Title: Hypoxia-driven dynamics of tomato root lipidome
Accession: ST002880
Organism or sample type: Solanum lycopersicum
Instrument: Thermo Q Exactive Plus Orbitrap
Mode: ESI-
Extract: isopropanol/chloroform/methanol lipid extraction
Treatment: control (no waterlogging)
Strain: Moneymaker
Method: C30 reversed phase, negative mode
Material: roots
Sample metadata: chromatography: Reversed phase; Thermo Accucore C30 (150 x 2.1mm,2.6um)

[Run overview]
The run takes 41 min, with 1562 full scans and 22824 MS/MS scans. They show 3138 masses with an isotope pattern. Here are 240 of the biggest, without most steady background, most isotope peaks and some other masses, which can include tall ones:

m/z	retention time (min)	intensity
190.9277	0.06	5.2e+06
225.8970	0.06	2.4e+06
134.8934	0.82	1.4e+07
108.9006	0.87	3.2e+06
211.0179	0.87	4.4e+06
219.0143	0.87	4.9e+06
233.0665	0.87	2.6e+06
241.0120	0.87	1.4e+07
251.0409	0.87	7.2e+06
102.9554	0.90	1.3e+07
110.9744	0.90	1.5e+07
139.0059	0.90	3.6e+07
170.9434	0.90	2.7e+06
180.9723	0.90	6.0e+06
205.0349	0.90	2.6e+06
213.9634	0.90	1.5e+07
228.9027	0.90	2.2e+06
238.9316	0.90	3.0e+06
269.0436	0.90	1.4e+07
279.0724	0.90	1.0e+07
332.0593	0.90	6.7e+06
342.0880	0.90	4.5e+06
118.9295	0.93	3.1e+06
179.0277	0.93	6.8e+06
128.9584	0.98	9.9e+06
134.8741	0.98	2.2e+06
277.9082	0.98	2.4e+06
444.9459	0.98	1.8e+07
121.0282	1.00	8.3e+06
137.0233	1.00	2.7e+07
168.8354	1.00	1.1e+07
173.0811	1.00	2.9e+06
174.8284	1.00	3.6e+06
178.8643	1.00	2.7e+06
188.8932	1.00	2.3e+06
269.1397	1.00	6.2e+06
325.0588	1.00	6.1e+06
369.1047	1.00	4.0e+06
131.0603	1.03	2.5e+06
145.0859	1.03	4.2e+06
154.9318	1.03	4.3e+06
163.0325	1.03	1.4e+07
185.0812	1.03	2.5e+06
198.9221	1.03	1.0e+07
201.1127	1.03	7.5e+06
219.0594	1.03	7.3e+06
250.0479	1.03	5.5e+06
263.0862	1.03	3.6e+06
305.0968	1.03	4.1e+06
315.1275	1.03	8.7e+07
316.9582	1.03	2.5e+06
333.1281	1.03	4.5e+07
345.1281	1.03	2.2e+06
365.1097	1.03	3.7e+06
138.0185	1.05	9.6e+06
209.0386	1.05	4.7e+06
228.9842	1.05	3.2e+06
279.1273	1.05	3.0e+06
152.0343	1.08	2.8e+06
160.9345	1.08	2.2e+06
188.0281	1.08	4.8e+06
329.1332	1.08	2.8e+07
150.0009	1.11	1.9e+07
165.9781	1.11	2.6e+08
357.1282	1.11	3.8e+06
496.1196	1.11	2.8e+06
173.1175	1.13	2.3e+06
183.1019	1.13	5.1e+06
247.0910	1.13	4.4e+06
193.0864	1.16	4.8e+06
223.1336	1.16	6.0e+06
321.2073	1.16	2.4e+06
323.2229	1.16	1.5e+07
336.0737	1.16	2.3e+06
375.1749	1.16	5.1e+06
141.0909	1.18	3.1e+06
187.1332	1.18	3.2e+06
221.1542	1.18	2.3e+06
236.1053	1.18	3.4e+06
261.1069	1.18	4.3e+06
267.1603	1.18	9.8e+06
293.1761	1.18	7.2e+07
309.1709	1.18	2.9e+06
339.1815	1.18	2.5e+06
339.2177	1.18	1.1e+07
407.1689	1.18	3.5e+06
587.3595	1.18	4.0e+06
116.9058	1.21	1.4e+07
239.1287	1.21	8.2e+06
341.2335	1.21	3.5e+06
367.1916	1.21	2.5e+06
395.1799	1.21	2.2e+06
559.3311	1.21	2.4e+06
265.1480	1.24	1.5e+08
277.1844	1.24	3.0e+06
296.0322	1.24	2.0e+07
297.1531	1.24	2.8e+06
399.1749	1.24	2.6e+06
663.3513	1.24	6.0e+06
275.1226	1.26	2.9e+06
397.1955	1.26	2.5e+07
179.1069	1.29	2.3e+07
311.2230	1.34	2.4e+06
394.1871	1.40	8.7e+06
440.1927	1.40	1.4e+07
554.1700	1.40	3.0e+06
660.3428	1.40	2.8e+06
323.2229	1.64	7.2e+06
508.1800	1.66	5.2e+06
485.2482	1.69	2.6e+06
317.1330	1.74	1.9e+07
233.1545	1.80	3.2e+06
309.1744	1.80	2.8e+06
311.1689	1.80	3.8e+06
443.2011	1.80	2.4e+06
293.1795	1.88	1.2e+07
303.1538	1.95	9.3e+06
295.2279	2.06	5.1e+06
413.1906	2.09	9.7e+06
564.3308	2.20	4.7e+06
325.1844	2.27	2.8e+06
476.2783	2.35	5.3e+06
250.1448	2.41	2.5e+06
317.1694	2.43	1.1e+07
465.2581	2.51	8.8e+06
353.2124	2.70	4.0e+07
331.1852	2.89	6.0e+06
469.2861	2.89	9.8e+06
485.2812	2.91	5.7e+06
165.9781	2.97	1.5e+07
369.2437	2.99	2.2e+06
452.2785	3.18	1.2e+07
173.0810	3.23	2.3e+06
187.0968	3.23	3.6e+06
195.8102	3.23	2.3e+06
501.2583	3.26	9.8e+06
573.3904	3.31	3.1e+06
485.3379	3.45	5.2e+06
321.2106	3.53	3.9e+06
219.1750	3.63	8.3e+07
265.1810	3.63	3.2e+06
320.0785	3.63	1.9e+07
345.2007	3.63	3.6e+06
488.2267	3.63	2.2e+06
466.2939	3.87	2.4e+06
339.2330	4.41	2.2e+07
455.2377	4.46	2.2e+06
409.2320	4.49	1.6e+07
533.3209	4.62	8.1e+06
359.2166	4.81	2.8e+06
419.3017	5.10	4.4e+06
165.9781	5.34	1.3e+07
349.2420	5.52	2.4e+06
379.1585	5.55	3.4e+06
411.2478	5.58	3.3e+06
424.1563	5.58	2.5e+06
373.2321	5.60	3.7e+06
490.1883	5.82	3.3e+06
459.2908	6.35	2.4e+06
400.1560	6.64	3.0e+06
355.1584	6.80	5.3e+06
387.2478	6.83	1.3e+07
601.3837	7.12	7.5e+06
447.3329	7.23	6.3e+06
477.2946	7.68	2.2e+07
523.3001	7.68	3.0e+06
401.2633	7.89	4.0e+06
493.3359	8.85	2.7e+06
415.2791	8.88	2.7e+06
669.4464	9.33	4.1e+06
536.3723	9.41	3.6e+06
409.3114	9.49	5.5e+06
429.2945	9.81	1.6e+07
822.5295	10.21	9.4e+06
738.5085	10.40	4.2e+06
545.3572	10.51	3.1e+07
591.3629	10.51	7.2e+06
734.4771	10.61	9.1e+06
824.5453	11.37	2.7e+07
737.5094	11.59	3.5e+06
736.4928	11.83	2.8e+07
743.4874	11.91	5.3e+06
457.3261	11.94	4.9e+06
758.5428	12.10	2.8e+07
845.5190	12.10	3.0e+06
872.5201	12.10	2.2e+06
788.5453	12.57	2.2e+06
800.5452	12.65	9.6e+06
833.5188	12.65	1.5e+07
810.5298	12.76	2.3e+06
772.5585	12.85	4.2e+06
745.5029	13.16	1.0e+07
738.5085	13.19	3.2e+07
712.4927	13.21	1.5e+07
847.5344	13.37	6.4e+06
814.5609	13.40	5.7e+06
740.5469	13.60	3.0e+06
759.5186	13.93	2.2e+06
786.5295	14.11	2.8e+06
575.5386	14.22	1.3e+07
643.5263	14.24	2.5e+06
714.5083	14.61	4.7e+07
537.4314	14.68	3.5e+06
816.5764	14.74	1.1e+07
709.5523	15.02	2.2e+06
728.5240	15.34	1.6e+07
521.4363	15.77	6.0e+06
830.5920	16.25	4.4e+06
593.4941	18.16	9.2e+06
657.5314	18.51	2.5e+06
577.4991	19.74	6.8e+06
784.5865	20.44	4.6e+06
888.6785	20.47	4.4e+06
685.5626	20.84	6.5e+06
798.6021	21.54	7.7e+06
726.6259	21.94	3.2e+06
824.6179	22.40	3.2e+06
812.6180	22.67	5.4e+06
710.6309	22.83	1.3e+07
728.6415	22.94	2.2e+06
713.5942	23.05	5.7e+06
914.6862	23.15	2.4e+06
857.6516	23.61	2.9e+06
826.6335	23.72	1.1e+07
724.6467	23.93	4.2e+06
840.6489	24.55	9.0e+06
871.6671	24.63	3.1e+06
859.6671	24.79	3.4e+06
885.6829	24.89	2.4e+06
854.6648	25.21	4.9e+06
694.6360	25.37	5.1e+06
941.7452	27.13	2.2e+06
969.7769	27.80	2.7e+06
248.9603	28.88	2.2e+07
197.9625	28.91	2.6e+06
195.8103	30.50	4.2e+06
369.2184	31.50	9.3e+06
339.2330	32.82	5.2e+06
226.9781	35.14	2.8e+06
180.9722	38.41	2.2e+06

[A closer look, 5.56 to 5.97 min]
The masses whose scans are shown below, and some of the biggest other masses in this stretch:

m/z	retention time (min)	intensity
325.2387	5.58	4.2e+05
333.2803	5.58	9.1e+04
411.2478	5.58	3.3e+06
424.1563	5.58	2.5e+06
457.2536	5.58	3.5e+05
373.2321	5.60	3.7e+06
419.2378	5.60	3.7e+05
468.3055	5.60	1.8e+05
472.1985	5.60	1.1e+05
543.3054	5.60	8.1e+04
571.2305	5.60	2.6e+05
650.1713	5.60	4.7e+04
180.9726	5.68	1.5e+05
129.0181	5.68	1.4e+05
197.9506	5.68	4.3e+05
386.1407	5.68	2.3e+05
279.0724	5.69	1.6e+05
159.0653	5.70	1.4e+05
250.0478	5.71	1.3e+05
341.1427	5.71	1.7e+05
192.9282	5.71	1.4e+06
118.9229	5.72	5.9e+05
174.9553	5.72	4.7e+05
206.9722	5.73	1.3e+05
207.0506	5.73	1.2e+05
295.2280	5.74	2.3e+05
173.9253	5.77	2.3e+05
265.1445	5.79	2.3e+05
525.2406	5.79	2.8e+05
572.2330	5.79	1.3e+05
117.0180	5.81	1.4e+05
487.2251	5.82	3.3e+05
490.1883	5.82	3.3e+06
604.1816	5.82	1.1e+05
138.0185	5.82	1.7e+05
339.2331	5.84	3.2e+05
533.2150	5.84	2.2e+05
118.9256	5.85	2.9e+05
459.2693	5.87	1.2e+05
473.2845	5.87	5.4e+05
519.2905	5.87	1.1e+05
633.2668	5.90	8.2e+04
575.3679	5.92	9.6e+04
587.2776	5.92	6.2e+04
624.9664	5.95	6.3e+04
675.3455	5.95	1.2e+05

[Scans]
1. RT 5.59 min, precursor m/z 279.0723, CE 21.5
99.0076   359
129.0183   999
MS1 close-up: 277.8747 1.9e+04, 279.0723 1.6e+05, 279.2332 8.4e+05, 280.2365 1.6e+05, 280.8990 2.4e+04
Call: The ion is C10H15O9-. This scan alone may not settle the call. Estimated probability 0.97. The spectrum may be mixed.
Peak assignments: 129.0183 C5H5O4-

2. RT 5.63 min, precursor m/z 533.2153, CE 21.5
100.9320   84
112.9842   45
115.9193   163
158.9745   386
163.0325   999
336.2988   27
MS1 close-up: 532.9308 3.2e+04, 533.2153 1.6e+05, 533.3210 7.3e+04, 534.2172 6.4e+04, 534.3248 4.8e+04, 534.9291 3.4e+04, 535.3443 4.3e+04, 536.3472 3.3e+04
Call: Not annotated.

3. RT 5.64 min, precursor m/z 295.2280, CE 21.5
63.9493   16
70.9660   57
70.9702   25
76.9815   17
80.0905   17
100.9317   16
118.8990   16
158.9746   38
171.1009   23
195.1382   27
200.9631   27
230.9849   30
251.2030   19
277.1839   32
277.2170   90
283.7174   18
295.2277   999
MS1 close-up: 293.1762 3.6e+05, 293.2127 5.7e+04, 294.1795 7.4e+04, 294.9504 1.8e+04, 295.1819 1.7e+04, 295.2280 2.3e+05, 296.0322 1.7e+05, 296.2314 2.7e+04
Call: The ion is C18H31O3-.

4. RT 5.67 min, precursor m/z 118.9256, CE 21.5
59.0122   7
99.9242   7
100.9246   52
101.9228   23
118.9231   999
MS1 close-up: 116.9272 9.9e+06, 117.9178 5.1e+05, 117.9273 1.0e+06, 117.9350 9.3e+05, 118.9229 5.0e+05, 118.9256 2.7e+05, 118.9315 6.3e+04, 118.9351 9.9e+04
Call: Likely inorganic or metal-containing ion. Estimated probability 0.80.

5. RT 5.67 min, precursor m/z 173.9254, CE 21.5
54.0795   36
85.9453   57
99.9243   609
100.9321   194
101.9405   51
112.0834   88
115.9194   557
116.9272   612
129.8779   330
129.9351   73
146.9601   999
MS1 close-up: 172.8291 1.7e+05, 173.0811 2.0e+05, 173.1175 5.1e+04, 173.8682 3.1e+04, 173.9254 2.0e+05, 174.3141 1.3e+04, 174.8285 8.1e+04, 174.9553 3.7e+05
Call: Likely inorganic or metal-containing ion. Estimated probability 0.80.

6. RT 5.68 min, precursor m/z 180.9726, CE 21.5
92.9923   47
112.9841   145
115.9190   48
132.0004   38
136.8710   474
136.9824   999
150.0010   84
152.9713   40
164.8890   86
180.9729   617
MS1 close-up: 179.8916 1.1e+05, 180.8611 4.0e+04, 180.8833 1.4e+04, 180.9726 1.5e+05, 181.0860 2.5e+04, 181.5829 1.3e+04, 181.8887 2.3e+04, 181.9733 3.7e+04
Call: Likely inorganic or metal-containing ion. Estimated probability 0.80.

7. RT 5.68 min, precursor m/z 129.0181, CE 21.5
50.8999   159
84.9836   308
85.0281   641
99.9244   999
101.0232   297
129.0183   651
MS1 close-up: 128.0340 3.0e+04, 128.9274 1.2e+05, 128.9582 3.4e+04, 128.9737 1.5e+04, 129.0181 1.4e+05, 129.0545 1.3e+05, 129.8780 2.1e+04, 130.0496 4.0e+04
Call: Likely inorganic or metal-containing ion. Estimated probability 0.80. The spectrum may be mixed.

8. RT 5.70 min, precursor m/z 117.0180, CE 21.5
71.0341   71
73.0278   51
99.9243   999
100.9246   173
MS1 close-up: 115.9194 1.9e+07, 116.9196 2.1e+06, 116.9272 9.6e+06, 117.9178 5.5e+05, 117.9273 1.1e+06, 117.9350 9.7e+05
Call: Likely inorganic or metal-containing ion. Estimated probability 0.80. The spectrum may be mixed.

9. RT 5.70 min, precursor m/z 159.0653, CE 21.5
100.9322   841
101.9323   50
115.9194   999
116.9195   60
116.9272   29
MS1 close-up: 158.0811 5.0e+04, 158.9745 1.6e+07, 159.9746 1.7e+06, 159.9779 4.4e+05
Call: Likely inorganic or metal-containing ion. Estimated probability 0.80. The spectrum may be mixed.

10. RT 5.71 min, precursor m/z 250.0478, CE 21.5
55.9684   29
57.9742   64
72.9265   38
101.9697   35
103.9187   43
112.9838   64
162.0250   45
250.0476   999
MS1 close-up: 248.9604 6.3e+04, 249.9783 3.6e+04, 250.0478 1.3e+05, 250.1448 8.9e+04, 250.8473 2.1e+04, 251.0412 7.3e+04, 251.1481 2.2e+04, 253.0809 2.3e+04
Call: Likely inorganic or metal-containing ion. Estimated probability 0.80.

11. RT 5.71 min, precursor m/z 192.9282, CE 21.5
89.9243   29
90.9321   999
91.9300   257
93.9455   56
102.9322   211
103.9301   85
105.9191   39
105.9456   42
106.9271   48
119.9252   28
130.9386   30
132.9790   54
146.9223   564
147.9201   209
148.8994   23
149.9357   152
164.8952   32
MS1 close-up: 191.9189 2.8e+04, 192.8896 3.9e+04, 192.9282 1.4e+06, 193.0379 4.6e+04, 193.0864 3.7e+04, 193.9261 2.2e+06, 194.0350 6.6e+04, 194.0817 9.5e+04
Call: Likely inorganic or metal-containing ion. Estimated probability 0.80.

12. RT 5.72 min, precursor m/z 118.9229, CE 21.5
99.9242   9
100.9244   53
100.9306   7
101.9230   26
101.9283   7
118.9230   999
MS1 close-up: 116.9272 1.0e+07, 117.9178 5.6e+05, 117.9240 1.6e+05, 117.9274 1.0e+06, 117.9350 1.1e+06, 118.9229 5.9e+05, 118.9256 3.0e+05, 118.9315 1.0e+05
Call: Likely inorganic or metal-containing ion. Estimated probability 0.80.

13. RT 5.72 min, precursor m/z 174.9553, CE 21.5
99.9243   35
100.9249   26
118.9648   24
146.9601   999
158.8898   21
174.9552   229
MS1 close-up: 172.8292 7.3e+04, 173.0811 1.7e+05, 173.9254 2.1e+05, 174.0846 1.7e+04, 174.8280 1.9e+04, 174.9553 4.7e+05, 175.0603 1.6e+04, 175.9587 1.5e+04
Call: Likely inorganic or metal-containing ion. Estimated probability 0.80.

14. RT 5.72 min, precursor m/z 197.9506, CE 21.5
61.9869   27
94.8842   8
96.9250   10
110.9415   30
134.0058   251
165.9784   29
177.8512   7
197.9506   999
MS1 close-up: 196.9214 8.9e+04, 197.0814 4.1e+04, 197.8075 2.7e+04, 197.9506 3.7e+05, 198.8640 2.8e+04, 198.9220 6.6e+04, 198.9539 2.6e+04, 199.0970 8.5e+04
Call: Likely inorganic or metal-containing ion. Estimated probability 0.80.

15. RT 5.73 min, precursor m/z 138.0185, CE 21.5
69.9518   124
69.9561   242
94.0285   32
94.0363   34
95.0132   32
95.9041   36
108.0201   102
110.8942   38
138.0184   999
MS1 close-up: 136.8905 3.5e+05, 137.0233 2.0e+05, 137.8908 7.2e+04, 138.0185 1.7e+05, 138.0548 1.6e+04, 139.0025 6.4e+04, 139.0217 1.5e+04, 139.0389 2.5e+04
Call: Likely inorganic or metal-containing ion. Estimated probability 0.80.

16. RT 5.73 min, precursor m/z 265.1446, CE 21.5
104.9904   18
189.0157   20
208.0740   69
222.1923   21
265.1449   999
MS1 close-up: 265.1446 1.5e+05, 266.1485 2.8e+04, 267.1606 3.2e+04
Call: Tentative composition C15H21O4-. Estimated probability 0.89.
Peak assignments: 265.1449 C15H21O4- precursor; 208.0740 C11H12O4-•

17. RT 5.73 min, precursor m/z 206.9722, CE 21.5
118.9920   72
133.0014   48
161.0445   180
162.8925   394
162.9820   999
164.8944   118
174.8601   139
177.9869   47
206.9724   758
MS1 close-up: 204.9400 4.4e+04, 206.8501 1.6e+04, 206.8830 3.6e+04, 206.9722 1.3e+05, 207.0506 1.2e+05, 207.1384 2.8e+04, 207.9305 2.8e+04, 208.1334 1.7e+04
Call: Likely inorganic or metal-containing ion. Estimated probability 0.80. The spectrum may be mixed.

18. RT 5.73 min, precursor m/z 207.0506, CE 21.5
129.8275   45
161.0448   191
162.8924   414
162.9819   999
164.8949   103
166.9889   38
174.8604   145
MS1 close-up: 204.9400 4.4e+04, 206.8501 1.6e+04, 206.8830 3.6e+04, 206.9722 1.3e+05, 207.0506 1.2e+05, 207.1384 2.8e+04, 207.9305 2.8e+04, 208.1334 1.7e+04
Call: Likely inorganic or metal-containing ion. Estimated probability 0.80. The spectrum may be mixed.

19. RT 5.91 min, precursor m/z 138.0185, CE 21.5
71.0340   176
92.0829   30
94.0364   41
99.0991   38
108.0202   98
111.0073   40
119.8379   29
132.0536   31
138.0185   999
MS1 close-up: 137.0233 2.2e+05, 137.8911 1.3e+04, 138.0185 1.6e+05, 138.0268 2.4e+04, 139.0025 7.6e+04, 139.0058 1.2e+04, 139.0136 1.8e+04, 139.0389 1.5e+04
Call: Likely inorganic or metal-containing ion. This scan alone may not settle the call. Estimated probability 0.78.

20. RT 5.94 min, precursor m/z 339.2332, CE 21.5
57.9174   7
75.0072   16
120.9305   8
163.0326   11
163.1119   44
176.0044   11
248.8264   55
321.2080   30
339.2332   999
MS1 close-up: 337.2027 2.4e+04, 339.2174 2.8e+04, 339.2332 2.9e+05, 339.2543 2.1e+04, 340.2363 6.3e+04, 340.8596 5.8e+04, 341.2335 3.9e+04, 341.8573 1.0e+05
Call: The ion is C23H31O2-.

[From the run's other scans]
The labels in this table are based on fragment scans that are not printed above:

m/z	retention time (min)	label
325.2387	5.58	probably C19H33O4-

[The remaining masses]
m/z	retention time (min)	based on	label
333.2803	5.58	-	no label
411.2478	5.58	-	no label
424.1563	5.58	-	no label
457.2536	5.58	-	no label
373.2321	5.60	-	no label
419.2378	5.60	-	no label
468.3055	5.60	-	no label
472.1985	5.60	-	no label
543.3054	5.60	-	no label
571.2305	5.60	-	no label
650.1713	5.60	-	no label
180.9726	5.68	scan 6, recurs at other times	probably an inorganic or metal-containing ion (perhaps background, or a peak's tail)
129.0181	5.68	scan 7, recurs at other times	probably an inorganic or metal-containing ion (perhaps background, or a peak's tail)
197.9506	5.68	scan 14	probably an inorganic or metal-containing ion
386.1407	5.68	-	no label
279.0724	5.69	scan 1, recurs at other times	probably C10H15O9- (the spectrum may be mixed) (perhaps background, or a peak's tail)
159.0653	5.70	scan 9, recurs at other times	probably an inorganic or metal-containing ion (perhaps background, or a peak's tail)
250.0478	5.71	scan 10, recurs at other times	probably an inorganic or metal-containing ion (perhaps background, or a peak's tail)
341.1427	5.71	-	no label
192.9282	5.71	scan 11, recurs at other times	probably an inorganic or metal-containing ion (perhaps background, or a peak's tail)
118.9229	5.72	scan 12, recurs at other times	probably an inorganic or metal-containing ion (perhaps background, or a peak's tail)
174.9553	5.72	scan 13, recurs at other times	probably an inorganic or metal-containing ion (perhaps background, or a peak's tail)
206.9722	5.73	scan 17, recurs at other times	probably an inorganic or metal-containing ion (perhaps background, or a peak's tail)
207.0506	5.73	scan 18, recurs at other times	probably an inorganic or metal-containing ion (perhaps background, or a peak's tail)
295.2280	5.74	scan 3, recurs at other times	probably C18H31O3- (perhaps background, or a peak's tail)
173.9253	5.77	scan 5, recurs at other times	probably an inorganic or metal-containing ion (perhaps background, or a peak's tail)
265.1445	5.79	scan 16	tentatively C15H21O4-
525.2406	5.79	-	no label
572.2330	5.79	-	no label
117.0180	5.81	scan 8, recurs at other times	probably an inorganic or metal-containing ion (perhaps background, or a peak's tail)
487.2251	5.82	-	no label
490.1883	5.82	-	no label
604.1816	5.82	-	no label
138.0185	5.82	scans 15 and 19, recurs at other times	probably an inorganic or metal-containing ion (perhaps background, or a peak's tail)
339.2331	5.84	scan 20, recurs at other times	probably C23H31O2- (perhaps background, or a peak's tail)
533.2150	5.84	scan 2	no label
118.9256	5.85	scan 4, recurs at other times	probably an inorganic or metal-containing ion (perhaps background, or a peak's tail)
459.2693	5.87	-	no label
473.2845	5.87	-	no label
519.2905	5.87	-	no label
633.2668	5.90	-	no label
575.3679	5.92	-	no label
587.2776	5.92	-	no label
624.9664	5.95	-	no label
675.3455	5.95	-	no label